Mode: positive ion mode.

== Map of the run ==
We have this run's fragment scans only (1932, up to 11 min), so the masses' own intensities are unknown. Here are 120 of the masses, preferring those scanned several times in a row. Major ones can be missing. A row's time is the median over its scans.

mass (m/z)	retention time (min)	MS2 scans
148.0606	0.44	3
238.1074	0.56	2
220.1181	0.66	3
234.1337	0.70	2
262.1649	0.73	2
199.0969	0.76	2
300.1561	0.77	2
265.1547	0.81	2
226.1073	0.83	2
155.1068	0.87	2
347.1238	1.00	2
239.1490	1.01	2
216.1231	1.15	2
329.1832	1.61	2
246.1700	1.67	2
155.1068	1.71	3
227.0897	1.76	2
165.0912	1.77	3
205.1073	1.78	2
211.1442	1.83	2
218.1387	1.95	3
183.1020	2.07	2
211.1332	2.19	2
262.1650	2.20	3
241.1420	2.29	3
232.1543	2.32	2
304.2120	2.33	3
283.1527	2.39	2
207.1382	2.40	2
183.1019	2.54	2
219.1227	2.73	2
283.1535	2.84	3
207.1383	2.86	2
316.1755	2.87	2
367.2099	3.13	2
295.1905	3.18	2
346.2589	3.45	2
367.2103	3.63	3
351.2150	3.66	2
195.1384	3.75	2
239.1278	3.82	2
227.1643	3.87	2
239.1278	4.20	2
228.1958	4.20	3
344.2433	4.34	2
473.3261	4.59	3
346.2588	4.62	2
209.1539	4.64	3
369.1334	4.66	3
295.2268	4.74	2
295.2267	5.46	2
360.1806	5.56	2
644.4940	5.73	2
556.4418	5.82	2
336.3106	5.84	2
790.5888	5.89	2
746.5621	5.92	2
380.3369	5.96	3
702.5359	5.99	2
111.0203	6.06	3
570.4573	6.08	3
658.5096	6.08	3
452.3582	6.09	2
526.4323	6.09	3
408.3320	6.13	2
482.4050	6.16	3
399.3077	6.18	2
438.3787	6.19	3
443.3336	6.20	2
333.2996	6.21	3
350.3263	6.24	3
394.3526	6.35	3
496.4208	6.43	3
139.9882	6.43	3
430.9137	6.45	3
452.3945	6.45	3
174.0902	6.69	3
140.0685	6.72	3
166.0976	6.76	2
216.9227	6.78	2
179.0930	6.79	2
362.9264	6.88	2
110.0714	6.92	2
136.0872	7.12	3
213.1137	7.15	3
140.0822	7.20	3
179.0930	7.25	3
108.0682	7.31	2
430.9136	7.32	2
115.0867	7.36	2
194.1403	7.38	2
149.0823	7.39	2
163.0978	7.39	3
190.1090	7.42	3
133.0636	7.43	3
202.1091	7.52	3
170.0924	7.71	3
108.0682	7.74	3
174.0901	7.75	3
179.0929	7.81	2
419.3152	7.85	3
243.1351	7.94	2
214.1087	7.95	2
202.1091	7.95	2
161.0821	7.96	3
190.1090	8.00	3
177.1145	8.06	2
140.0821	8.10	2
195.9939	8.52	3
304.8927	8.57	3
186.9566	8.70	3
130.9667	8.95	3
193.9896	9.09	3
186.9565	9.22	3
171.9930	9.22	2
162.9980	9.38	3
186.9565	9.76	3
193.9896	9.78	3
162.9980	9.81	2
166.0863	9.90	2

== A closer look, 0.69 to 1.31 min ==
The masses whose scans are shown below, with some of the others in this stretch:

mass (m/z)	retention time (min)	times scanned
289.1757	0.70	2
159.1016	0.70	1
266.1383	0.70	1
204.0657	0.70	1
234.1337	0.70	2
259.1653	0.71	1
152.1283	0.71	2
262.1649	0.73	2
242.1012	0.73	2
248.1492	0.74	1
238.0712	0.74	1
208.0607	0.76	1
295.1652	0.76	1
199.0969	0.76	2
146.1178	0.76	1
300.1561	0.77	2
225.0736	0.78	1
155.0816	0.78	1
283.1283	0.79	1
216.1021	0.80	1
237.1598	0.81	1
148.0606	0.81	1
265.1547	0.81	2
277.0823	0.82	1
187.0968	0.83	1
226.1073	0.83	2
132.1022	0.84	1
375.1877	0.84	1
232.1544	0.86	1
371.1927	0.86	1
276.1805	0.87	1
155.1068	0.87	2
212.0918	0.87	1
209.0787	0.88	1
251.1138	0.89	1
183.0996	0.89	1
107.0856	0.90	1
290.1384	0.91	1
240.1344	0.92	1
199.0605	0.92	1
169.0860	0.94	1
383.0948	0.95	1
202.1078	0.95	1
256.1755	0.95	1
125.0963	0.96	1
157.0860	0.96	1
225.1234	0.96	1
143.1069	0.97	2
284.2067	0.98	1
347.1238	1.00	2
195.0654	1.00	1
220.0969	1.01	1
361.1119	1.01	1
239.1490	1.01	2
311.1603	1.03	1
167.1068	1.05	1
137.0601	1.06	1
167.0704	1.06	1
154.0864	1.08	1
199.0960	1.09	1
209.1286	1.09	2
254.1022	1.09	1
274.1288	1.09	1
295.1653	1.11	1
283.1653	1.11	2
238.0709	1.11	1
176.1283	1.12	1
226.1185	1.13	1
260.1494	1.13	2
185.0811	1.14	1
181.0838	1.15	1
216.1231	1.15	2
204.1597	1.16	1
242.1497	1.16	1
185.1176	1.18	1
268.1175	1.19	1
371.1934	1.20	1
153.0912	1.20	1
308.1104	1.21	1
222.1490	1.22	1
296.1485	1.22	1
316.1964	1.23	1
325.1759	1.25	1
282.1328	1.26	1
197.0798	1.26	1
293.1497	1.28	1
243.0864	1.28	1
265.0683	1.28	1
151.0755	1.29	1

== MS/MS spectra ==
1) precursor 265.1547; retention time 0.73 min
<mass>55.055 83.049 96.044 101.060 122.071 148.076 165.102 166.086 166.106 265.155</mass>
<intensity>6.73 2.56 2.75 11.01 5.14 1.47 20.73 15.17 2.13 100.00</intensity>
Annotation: Composition C14H21N2O3+; not identified further. Estimated probability 0.99.
Assigned peaks: 55.055 C4H7+ | 83.049 C5H7O+ | 96.044 C5H6NO+ | 101.060 C5H9O2+ | 148.076 C9H10NO+ | 165.102 C9H13N2O+ | 166.086 C9H12NO2+ | 265.155 C14H21N2O3+ precursor

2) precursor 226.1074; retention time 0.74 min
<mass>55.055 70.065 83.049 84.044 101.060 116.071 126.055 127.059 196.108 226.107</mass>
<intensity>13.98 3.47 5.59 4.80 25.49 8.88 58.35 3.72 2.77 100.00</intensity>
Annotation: Likely formula C11H15NO4 ([M+H]+, ion C11H16NO4+). Estimated probability 0.88.
Chance of each structure for C11H15NO4 [M+H]+: 5-(3-hydroxy-2-methyl-4-oxo-1-pyridinyl)pentanoic acid, Cc1c(O)c(=O)ccn1CCCCC(=O)O, p=0.09 | Cc1cc(O)cc(=O)n1CCCCC(=O)O (in silico), p=0.05 | other, p=0.86
Assigned peaks: 55.055 C4H7+ | 70.065 C4H8N+ | 83.049 C5H7O+ | 84.044 C4H6NO+ | 101.060 C5H9O2+ | 116.071 C5H10NO2+ | 126.055 C6H8NO2+ | 226.107 C11H16NO4+ precursor

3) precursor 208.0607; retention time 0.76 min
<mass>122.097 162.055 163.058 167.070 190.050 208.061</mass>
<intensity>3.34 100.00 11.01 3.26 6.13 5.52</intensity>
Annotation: Likely formula C10H9NO4 ([M+H]+, ion C10H10NO4+). Estimated probability 0.89.
Assigned peaks: 162.055 C9H8NO2+ | 190.050 C10H8NO3+ | 208.061 C10H10NO4+ precursor

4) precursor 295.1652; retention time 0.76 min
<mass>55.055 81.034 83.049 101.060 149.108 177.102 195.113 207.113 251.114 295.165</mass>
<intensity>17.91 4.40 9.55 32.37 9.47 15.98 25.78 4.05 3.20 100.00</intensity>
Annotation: Composition C15H23N2O4+; not identified further. Estimated probability 0.95.
Assigned peaks: 55.055 C4H7+ | 81.034 C5H5O+ | 83.049 C5H7O+ | 101.060 C5H9O2+ | 149.108 C9H13N2+ | 177.102 C10H13N2O+ | 195.113 C10H15N2O2+ | 207.113 C11H15N2O2+ | 295.165 C15H23N2O4+ precursor

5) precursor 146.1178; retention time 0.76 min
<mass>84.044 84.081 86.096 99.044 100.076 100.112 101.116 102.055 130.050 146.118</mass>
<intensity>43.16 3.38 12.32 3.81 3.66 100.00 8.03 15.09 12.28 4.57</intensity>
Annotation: Composition C7H16NO2+; not identified further. Estimated probability 1.00. Likely class: Carboxylic acids and derivatives.
Assigned peaks: 84.044 C4H6NO+ | 86.096 C5H12N+ | 100.112 C6H14N+ | 102.055 C4H8NO2+ | 146.118 C7H16NO2+ precursor

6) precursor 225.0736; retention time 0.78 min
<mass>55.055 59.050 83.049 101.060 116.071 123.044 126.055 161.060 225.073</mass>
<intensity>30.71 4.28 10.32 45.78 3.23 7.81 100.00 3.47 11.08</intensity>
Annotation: Composition C9H14NaO5+; not identified further. This ion alone may not settle the call.

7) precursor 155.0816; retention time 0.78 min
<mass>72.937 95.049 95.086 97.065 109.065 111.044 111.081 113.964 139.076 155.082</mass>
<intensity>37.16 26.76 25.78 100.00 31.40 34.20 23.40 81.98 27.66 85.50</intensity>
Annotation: [M+H]+ of C7H10N2O2; probably Cyclo-prolylglycine, O=C1NCC(=O)N2CCCC12 or a near isomer.

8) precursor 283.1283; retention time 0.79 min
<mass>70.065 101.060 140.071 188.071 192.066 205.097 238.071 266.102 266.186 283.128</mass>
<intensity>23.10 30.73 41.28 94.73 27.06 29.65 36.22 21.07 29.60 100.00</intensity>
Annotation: Best ion formula, uncertain: C13H19N2O5+. Estimated probability 0.63.
Assigned peaks: 70.065 C4H8N+ | 101.060 C5H9O2+ | 140.071 C7H10NO2+ | 188.071 C11H10NO2+ | 192.066 C10H10NO3+ | 205.097 C11H13N2O2+ | 238.071 C11H12NO5+ | 266.102 C13H16NO5+ | 283.128 C13H19N2O5+ precursor

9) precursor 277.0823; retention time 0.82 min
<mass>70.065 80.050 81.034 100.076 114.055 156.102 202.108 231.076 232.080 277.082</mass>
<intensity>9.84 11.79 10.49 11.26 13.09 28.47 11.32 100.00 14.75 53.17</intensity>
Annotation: Best ion formula, uncertain: C13H13N2O5+. A better scan would help confirm this. Estimated probability 0.76.
Assigned peaks: 70.065 C4H8N+ | 80.050 C5H6N+ | 81.034 C5H5O+ | 114.055 C5H8NO2+ | 231.076 C12H11N2O3+ | 277.082 C13H13N2O5+ precursor

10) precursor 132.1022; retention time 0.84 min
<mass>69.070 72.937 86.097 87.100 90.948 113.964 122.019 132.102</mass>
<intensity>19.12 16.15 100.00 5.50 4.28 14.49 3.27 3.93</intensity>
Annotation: Likely formula C6H13NO2 ([M+H]+, ion C6H14NO2+). Estimated probability 0.98. Likely class: Carboxylic acids and derivatives.
Chance of each structure for C6H13NO2 [M+H]+: Leucine, CC(C)CC(N)C(=O)O, p=0.23 | Isoleucine, CCC(C)C(N)C(=O)O, p=0.12 | Norleucine, CCCCC(N)C(=O)O, p=0.05 | other, p=0.60
Assigned peaks: 69.070 C5H9+ | 86.097 C5H12N+ | 132.102 C6H14NO2+ precursor

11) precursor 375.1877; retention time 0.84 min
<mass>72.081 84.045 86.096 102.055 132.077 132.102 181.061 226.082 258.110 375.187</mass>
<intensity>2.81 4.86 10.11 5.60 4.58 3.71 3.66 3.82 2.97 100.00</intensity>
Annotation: Best ion formula, uncertain: C15H27N4O7+. Estimated probability 0.64.
Chance of each structure for C15H26N4O7 [M+H]+: Gln-Asp-Ile, CCC(C)C(NC(=O)C(CC(=O)O)NC(=O)C(N)CCC(N)=O)C(=O)O, p=0.17 | Glu-Asn-Ile, CCC(C)C(NC(=O)C(CC(N)=O)NC(=O)C(N)CCC(=O)O)C(=O)O, p=0.08 | other, p=0.75
Assigned peaks: 72.081 C4H10N+ | 84.045 C4H6NO+ | 86.096 C5H12N+ | 102.055 C4H8NO2+ | 132.077 C4H10N3O2+ | 132.102 C6H14NO2+ | 181.061 C8H9N2O3+ | 226.082 C9H12N3O4+ | 258.110 C10H16N3O5+ | 375.187 C15H27N4O7+ precursor

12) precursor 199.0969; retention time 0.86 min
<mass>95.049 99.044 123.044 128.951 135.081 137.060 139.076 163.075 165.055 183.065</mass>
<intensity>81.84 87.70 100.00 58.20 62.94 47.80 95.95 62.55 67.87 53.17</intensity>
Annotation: Composition C10H15O4+; not identified further. Estimated probability 0.99.
Assigned peaks: 95.049 C6H7O+ | 99.044 C5H7O2+ | 123.044 C7H7O2+ | 135.081 C9H11O+ | 137.060 C8H9O2+ | 139.076 C8H11O2+ | 163.075 C10H11O2+ | 165.055 C9H9O3+ | 183.065 C9H11O4+

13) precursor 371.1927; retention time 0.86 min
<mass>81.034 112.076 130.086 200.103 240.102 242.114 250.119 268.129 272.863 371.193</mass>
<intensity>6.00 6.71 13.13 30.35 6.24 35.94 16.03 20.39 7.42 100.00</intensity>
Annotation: Best ion formula, uncertain: C16H27N4O6+. This ion alone may not settle the call. Estimated probability 0.77.
Assigned peaks: 81.034 C5H5O+ | 112.076 C6H10NO+ | 130.086 C6H12NO2+ | 200.103 C8H14N3O3+ | 240.102 C15H14NO2+ | 242.114 C10H16N3O4+ | 250.119 C12H16N3O3+ | 268.129 C12H18N3O4+ | 371.193 C16H27N4O6+ precursor

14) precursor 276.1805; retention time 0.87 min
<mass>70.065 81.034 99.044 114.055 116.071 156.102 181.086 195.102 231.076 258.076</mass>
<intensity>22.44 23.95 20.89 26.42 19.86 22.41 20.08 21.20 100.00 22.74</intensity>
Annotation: By mass alone: 156.102 C8H14NO2+, 116.071 C5H10NO2+, 114.055 C5H8NO2+, 99.044 C5H7O2+, 70.065 C4H8N+. Commonly read as 70.065 (proline immonium), though other structures fit.

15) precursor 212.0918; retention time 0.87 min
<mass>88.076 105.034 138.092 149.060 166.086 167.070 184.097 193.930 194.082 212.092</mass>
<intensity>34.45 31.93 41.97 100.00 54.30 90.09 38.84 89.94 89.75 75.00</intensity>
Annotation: Composition C10H14NO4+; not identified further. Estimated probability 1.00.
Assigned peaks: 88.076 C4H10NO+ | 105.034 C7H5O+ | 138.092 C8H12NO+ | 149.060 C9H9O2+ | 166.086 C9H12NO2+ | 167.070 C9H11O3+ | 184.097 C9H14NO3+ | 194.082 C10H12NO3+ | 212.092 C10H14NO4+ precursor

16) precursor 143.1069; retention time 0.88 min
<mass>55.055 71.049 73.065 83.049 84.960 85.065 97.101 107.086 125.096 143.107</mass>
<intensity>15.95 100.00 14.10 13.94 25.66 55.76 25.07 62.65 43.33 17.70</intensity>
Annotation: Composition C8H15O2+; not identified further. Estimated probability 1.00.
Assigned peaks: 55.055 C4H7+ | 71.049 C4H7O+ | 73.065 C4H9O+ | 83.049 C5H7O+ | 85.065 C5H9O+ | 97.101 C7H13+ | 107.086 C8H11+ | 125.096 C8H13O+ | 143.107 C8H15O2+ precursor

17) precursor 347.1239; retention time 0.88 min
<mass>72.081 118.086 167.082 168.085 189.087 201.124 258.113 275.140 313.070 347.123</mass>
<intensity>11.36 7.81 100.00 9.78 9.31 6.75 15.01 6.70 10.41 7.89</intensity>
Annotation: Likely formula C17H18N2O6 ([M+H]+, ion C17H19N2O6+). Estimated probability 0.73.
Assigned peaks: 72.081 C4H10N+ | 118.086 C5H12NO2+ | 167.082 C8H11N2O2+ | 189.087 C7H13N2O4+ | 258.113 C15H16NO3+ | 275.140 C15H19N2O3+ | 347.123 C17H19N2O6+ precursor

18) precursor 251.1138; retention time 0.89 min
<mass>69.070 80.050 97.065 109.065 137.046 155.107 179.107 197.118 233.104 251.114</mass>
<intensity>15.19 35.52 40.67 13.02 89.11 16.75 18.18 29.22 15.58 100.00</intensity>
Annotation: Likely formula C11H14N4O3 ([M+H]+, ion C11H15N4O3+). Estimated probability 0.91.
Assigned peaks: 69.070 C5H9+ | 80.050 C5H6N+ | 97.065 C6H9O+ | 109.065 C7H9O+ | 137.046 C5H5N4O+ | 155.107 C9H15O2+ | 233.104 C11H13N4O2+ | 251.114 C11H15N4O3+ precursor

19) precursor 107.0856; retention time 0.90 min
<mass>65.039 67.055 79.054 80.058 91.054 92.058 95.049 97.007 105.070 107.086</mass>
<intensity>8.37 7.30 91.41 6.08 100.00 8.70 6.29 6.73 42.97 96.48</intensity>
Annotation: Composition C8H11+; not identified further. Estimated probability 1.00.
Chance of each structure for C8H12O [M+H-H2O]+: 2,5-dimethylcyclohexa-2,4-dien-1-ol, CC1=CC=C(C)C(O)C1, p=0.07 | 1,5-dimethylcyclohexa-2,4-dien-1-ol, CC1=CC=CC(C)(O)C1, p=0.06 | 1,4-dimethylcyclohexa-2,4-dien-1-ol, CC1=CCC(C)(O)C=C1, p=0.05 | other, p=0.82
Assigned peaks: 65.039 C5H5+ | 67.055 C5H7+ | 79.054 C6H7+ | 91.054 C7H7+ | 107.086 C8H11+ precursor

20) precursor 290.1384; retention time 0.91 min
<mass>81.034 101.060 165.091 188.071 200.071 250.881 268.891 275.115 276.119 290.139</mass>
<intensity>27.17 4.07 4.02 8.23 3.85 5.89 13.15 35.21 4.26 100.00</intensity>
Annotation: Likely formula C16H19NO4 ([M+H]+, ion C16H20NO4+). Estimated probability 0.81.
Assigned peaks: 81.034 C5H5O+ | 101.060 C5H9O2+ | 165.091 C10H13O2+ | 188.071 C11H10NO2+ | 200.071 C12H10NO2+ | 275.115 C15H17NO4+• | 290.139 C16H20NO4+ precursor

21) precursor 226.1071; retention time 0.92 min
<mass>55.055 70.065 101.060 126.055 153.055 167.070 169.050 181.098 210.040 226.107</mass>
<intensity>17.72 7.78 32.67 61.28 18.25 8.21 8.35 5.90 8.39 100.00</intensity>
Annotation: Likely formula C11H15NO4 ([M+H]+, ion C11H16NO4+). Estimated probability 0.86.
Chance of each structure for C11H15NO4 [M+H]+: 5-(3-hydroxy-2-methyl-4-oxo-1-pyridinyl)pentanoic acid, Cc1c(O)c(=O)ccn1CCCCC(=O)O, p=0.25 | Cc1cc(O)cc(=O)n1CCCCC(=O)O (in silico), p=0.04 | other, p=0.71
Assigned peaks: 55.055 C4H7+ | 70.065 C4H8N+ | 101.060 C5H9O2+ | 126.055 C6H8NO2+ | 153.055 C8H9O3+ | 167.070 C9H11O3+ | 169.050 C8H9O4+ | 226.107 C11H16NO4+ precursor

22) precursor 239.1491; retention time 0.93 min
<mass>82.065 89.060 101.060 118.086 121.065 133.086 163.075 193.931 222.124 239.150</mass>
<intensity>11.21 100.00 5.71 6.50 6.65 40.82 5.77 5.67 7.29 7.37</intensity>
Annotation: Composition C10H23O6+; not identified further. Possibly formed in the source. Estimated probability 0.99.
Assigned peaks: 89.060 C4H9O2+ | 101.060 C5H9O2+ | 121.065 C8H9O+ | 133.086 C6H13O3+ | 239.150 C10H23O6+ precursor

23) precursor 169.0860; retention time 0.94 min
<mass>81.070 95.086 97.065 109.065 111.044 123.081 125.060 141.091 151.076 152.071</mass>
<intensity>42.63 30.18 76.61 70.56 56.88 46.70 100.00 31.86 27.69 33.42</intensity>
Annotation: Precursor ion composition C9H13O3+; no structure assigned.
Assigned peaks: 81.070 C6H9+ | 95.086 C7H11+ | 97.065 C6H9O+ | 109.065 C7H9O+ | 111.044 C6H7O2+ | 123.081 C8H11O+ | 125.060 C7H9O2+ | 141.091 C8H13O2+ | 151.076 C9H11O2+

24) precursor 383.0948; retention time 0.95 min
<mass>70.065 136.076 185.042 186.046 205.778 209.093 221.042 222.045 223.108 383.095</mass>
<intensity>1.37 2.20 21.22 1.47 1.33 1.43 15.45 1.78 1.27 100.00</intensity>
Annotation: [M+Na]+ of C15H20O10; probably Benzoic acid + 1O, 2MeO, O-Hex, COc1cc(C(=O)OC2OC(CO)C(O)C(O)C2O)cc(OC)c1O or a near isomer. Estimated probability 0.79. Likely class: Tannins.
Chance of each structure for C15H20O10 [M+Na]+: Benzoic acid + 1O, 2MeO, O-Hex, COc1cc(C(=O)OC2OC(CO)C(O)C(O)C2O)cc(OC)c1O, p=0.13 | Glucosyringic acid, COc1cc(C(=O)O)cc(OC)c1OC1OC(CO)C(O)C(O)C1O, p=0.04 | other, p=0.83
Assigned peaks: 185.042 C6H10NaO5+ | 209.093 C13H14NaO+ | 221.042 C9H10NaO5+ | 383.095 C15H20NaO10+ precursor

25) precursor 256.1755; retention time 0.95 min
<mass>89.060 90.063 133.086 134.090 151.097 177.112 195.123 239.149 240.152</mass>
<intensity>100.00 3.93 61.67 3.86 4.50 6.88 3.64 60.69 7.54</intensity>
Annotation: [M+NH4]+ of C10H22O6: pentaethylene glycol, OCCOCCOCCOCCOCCO. Estimated probability 0.91. Likely class: Organooxygen compounds.
Chance of each structure for C10H22O6 [M+NH4]+: pentaethylene glycol, OCCOCCOCCOCCOCCO, p=0.91 | other, p=0.09
Assigned peaks: 89.060 C4H9O2+ (*CCOCCO) | 133.086 C6H13O3+ (*CCOCCOCCO) | 151.097 C6H15O4+ (*OCCOCCOCCO) | 177.112 C8H17O4+ (*CCOCCOCCOCCO) | 239.149 C10H23O6+

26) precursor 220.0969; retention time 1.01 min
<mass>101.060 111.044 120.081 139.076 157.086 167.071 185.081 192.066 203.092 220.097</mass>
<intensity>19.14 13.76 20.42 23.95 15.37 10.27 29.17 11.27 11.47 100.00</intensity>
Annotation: Composition C12H14NO3+; not identified further. A better scan would help confirm this. Estimated probability 0.98.
Assigned peaks: 101.060 C5H9O2+ | 111.044 C6H7O2+ | 120.081 C8H10N+ | 139.076 C8H11O2+ | 167.071 C9H11O3+ | 192.066 C10H10NO3+ | 220.097 C12H14NO3+ precursor

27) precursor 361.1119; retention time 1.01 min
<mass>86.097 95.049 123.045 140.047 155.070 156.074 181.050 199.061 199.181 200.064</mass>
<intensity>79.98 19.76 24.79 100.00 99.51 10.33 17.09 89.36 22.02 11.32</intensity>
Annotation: Appears at about the same time as scan 24, and together they fit one molecule, C15H20O10, as [M+Na]+ there and [M+H]+ here. From this scan alone: By mass alone: 155.070 C8H11O3+, 123.045 C7H7O2+, 95.049 C6H7O+, 86.097 C5H12N+. Commonly read as 86.097 (leucine or isoleucine immonium), though other structures fit.

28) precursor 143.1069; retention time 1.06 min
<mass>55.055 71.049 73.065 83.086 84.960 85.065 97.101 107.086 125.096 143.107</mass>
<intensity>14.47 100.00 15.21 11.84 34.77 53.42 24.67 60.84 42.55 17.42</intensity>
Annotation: Composition C8H15O2+; not identified further. Estimated probability 1.00.
Assigned peaks: 55.055 C4H7+ | 71.049 C4H7O+ | 73.065 C4H9O+ | 83.086 C6H11+ | 85.065 C5H9O+ | 97.101 C7H13+ | 107.086 C8H11+ | 125.096 C8H13O+ | 143.107 C8H15O2+ precursor

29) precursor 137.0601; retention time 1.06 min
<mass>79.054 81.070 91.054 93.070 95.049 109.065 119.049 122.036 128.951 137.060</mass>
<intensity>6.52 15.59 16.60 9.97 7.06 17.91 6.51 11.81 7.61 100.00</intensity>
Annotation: Composition C8H9O2+; not identified further. Estimated probability 0.99.
Assigned peaks: 79.054 C6H7+ | 81.070 C6H9+ | 91.054 C7H7+ | 93.070 C7H9+ | 95.049 C6H7O+ | 109.065 C7H9O+ | 119.049 C8H7O+ | 122.036 C7H6O2+• | 137.060 C8H9O2+ precursor

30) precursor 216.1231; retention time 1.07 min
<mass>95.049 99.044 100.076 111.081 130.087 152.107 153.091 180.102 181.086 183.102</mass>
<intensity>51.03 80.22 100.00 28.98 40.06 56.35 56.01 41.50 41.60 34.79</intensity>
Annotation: Composition C10H18NO4+; not identified further. Estimated probability 1.00.
Assigned peaks: 95.049 C6H7O+ | 99.044 C5H7O2+ | 100.076 C5H10NO+ | 111.081 C7H11O+ | 130.087 C6H12NO2+ | 152.107 C9H14NO+ | 153.091 C9H13O2+ | 180.102 C10H14NO2+ | 181.086 C10H13O3+

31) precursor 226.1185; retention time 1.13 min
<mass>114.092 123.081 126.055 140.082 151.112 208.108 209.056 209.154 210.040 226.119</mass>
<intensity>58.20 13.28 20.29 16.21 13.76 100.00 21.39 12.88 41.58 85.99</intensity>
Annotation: Likely formula C10H15N3O3 ([M+H]+, ion C10H16N3O3+). Estimated probability 0.88.
Assigned peaks: 114.092 C6H12NO+ | 123.081 C8H11O+ | 126.055 C6H8NO2+ | 140.082 C6H10N3O+ | 208.108 C10H14N3O2+ | 226.119 C10H16N3O3+ precursor

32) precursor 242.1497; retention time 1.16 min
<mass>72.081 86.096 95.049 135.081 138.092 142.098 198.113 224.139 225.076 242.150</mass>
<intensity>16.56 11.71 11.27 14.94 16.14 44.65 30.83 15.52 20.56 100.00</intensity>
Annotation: Best ion formula, uncertain: C11H20N3O3+. A better scan would help confirm this. Estimated probability 0.90.
Assigned peaks: 72.081 C4H10N+ | 86.096 C5H12N+ | 95.049 C6H7O+ | 135.081 C9H11O+ | 138.092 C8H12NO+ | 142.098 C6H12N3O+ | 198.113 C10H16NO3+ | 224.139 C11H18N3O2+ | 242.150 C11H20N3O3+ precursor

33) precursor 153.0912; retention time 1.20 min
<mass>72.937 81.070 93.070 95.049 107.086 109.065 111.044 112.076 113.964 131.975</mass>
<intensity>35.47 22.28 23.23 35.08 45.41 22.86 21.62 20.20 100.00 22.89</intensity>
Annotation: Precursor loses C3H6 to 111.044, CH2O2 to 107.086, C2H4O2 to 93.070. By mass alone: 112.076 C6H10NO+, 111.044 C6H7O2+, 109.065 C7H9O+, 107.086 C8H11+, 95.049 C6H7O+, 93.070 C7H9+, 81.070 C6H9+.

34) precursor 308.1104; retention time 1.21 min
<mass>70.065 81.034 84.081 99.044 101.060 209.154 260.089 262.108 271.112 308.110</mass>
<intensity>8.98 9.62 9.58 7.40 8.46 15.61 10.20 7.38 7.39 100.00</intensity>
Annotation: Best ion formula, uncertain: C13H19NNaO6+. This ion alone may not settle the call. Estimated probability 0.68.
Assigned peaks: 70.065 C4H8N+ | 81.034 C5H5O+ | 84.081 C5H10N+ | 99.044 C5H7O2+ | 101.060 C5H9O2+ | 260.089 C12H15NNaO4+ | 308.110 C13H19NNaO6+ precursor

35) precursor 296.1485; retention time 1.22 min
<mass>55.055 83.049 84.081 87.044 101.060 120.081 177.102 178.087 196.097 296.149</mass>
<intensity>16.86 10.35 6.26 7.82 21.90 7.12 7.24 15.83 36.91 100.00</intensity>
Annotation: Best ion formula, uncertain: C15H22NO5+. Estimated probability 0.83.
Assigned peaks: 55.055 C4H7+ | 83.049 C5H7O+ | 84.081 C5H10N+ | 87.044 C4H7O2+ | 101.060 C5H9O2+ | 120.081 C8H10N+ | 178.087 C10H12NO2+ | 196.097 C10H14NO3+ | 296.149 C15H22NO5+ precursor

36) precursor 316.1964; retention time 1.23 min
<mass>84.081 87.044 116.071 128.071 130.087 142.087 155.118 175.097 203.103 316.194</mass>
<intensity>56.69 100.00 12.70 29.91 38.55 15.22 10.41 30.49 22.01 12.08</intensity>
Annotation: By mass alone: 155.118 C8H15N2O+, 142.087 C7H12NO2+, 130.087 C6H12NO2+, 116.071 C5H10NO2+, 87.044 C4H7O2+, 84.081 C5H10N+. Commonly read as 84.081 (lysine or pipecolate immonium), though other structures fit.

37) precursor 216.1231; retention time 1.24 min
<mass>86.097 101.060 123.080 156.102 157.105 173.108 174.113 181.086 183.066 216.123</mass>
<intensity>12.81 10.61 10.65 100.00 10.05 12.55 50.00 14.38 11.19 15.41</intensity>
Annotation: Likely formula C10H17NO4 ([M+H]+, ion C10H18NO4+). Estimated probability 0.73.
Assigned peaks: 86.097 C5H12N+ | 101.060 C5H9O2+ | 123.080 C8H11O+ | 156.102 C8H14NO2+ | 174.113 C8H16NO3+ | 181.086 C10H13O3+ | 216.123 C10H18NO4+ precursor

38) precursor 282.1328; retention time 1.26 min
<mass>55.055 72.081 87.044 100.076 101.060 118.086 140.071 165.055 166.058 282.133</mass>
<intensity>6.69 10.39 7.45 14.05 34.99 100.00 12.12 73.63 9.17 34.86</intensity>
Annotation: Best ion formula, uncertain: C14H20NO5+. Estimated probability 0.64.
Assigned peaks: 55.055 C4H7+ | 72.081 C4H10N+ | 87.044 C4H7O2+ | 100.076 C5H10NO+ | 101.060 C5H9O2+ | 118.086 C5H12NO2+ | 140.071 C7H10NO2+ | 165.055 C9H9O3+ | 282.133 C14H20NO5+ precursor

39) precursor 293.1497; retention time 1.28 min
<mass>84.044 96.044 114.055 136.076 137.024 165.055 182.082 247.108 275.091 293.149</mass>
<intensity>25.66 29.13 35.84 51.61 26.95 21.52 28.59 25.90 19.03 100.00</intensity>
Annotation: Best ion formula, uncertain: C15H21N2O4+. A better scan would help confirm this. Estimated probability 0.83.
Assigned peaks: 84.044 C4H6NO+ | 96.044 C5H6NO+ | 114.055 C5H8NO2+ | 136.076 C8H10NO+ | 137.024 C7H5O3+ | 165.055 C9H9O3+ | 182.082 C9H12NO3+ | 247.108 C13H15N2O3+ | 293.149 C15H21N2O4+ precursor

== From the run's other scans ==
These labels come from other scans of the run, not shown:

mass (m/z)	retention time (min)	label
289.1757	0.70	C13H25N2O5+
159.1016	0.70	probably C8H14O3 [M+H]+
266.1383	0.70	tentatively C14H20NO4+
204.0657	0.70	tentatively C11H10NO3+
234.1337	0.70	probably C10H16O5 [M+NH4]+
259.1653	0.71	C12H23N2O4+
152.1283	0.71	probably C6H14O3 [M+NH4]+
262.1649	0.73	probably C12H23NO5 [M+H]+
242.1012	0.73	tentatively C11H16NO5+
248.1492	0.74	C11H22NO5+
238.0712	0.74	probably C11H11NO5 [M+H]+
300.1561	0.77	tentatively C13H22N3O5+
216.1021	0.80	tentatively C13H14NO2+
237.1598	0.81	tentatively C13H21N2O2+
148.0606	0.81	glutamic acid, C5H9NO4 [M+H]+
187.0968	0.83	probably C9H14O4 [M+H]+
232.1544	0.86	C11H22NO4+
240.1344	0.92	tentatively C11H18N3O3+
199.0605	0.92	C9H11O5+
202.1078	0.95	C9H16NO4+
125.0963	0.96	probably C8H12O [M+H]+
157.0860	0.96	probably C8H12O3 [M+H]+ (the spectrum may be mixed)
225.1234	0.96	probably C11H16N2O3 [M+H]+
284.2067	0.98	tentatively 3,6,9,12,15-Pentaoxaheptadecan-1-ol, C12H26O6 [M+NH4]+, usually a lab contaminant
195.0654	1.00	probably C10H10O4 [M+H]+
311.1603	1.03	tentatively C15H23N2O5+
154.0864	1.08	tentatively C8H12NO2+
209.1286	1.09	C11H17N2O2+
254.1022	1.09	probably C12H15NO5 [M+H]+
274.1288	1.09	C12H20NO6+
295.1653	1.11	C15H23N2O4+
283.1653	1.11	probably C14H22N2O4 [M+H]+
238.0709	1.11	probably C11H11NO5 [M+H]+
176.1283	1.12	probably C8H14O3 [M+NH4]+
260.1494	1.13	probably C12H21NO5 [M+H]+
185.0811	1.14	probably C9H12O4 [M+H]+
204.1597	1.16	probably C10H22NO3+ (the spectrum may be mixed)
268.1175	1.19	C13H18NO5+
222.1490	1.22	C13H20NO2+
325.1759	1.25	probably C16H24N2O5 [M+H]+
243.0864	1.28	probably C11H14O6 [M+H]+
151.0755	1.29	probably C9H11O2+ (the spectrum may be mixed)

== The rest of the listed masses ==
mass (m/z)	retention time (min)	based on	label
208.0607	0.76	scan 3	probably C10H9NO4 [M+H]+
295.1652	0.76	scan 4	C15H23N2O4+
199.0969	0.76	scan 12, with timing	probably [M+H-H2O]+ of the molecule that gives 234.1337 (C10H16O5)
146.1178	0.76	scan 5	C7H16NO2+
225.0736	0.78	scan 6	probably C9H14NaO5+
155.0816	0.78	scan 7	likely Cyclo-prolylglycine or an isomer, C7H10N2O2 [M+H]+
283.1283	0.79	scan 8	tentatively C13H19N2O5+
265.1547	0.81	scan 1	C14H21N2O3+
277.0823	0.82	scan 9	tentatively C13H13N2O5+
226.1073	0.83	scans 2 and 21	probably C11H15NO4 [M+H]+
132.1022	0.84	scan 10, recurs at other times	probably C6H13NO2 [M+H]+ (perhaps background, or a peak's tail)
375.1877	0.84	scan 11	tentatively C15H27N4O7+
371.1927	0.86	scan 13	tentatively C16H27N4O6+
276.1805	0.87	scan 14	unknown
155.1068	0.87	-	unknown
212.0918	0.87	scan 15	C10H14NO4+
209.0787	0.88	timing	probably [M+Na]+ of the molecule that gives 187.0968 (C9H14O4)
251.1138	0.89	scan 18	probably C11H14N4O3 [M+H]+
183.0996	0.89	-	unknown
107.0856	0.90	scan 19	C8H11+
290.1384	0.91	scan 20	probably C16H19NO4 [M+H]+
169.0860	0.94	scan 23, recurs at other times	C9H13O3+ (perhaps background, or a peak's tail)
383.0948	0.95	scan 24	likely Benzoic acid + 1O, 2MeO, O-Hex or an isomer, C15H20O10 [M+Na]+
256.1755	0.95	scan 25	pentaethylene glycol, C10H22O6 [M+NH4]+, usually a lab contaminant
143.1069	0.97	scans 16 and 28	C8H15O2+
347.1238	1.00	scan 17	probably C17H18N2O6 [M+H]+
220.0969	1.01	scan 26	probably C12H14NO3+
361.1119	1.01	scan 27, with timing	probably [M+H]+ of the molecule that gives 383.0948 (likely Benzoic acid + 1O, 2MeO, O-Hex or an isomer)
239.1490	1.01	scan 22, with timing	probably [M+H]+ of the molecule that gives 256.1755 (pentaethylene glycol), usually a lab contaminant
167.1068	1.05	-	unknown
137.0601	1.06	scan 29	C8H9O2+
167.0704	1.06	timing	probably [M+H-H2O]+ of the molecule that gives 185.0811 (C9H12O4)
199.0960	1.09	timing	probably [M+H-NH3]+ of the molecule that gives 216.1231 (C10H17NO4)
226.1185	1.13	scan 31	probably C10H15N3O3 [M+H]+
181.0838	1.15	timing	probably [M+Na]+ of the molecule that gives 176.1283 (C8H14O3)
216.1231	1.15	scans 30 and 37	probably C10H17NO4 [M+H]+
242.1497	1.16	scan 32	tentatively C11H20N3O3+
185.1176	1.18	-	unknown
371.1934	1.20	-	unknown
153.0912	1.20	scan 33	unknown
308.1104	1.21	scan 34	tentatively C13H19NNaO6+
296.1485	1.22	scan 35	tentatively C15H22NO5+
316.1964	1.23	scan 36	unknown
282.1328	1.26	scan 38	tentatively C14H20NO5+
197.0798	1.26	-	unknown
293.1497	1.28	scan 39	tentatively C15H21N2O4+
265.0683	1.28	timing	probably [M+Na]+ of the molecule that gives 243.0864 (C11H14O6)

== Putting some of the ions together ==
- At 0.70 min, 2 masses probably come from one molecule, C10H16O5: 234.1337 [M+NH4]+ and 199.0969 [M+H-H2O]+.
- At 0.83 min, 2 masses probably come from one molecule, C9H14O4: 187.0968 [M+H]+ and 209.0787 [M+Na]+.
- At 0.95 min, 2 masses probably come from one molecule, likely Benzoic acid + 1O, 2MeO, O-Hex or an isomer (C15H20O10): 383.0948 [M+Na]+ and 361.1119 [M+H]+.
- At 0.95 min, 2 masses probably come from one molecule, pentaethylene glycol (C10H22O6), usually a lab contaminant: 256.1755 [M+NH4]+ and 239.1490 [M+H]+.
- At 1.12 min, 2 masses probably come from one molecule, C8H14O3: 176.1283 [M+NH4]+ and 181.0838 [M+Na]+.
- At 1.14 min, 2 masses probably come from one molecule, C9H12O4: 185.0811 [M+H]+ and 167.0704 [M+H-H2O]+.
- At 1.15 min, 2 masses probably come from one molecule, C10H17NO4: 216.1231 [M+H]+ and 199.0960 [M+H-NH3]+.
- At 1.28 min, 2 masses probably come from one molecule, C11H14O6: 243.0864 [M+H]+ and 265.0683 [M+Na]+.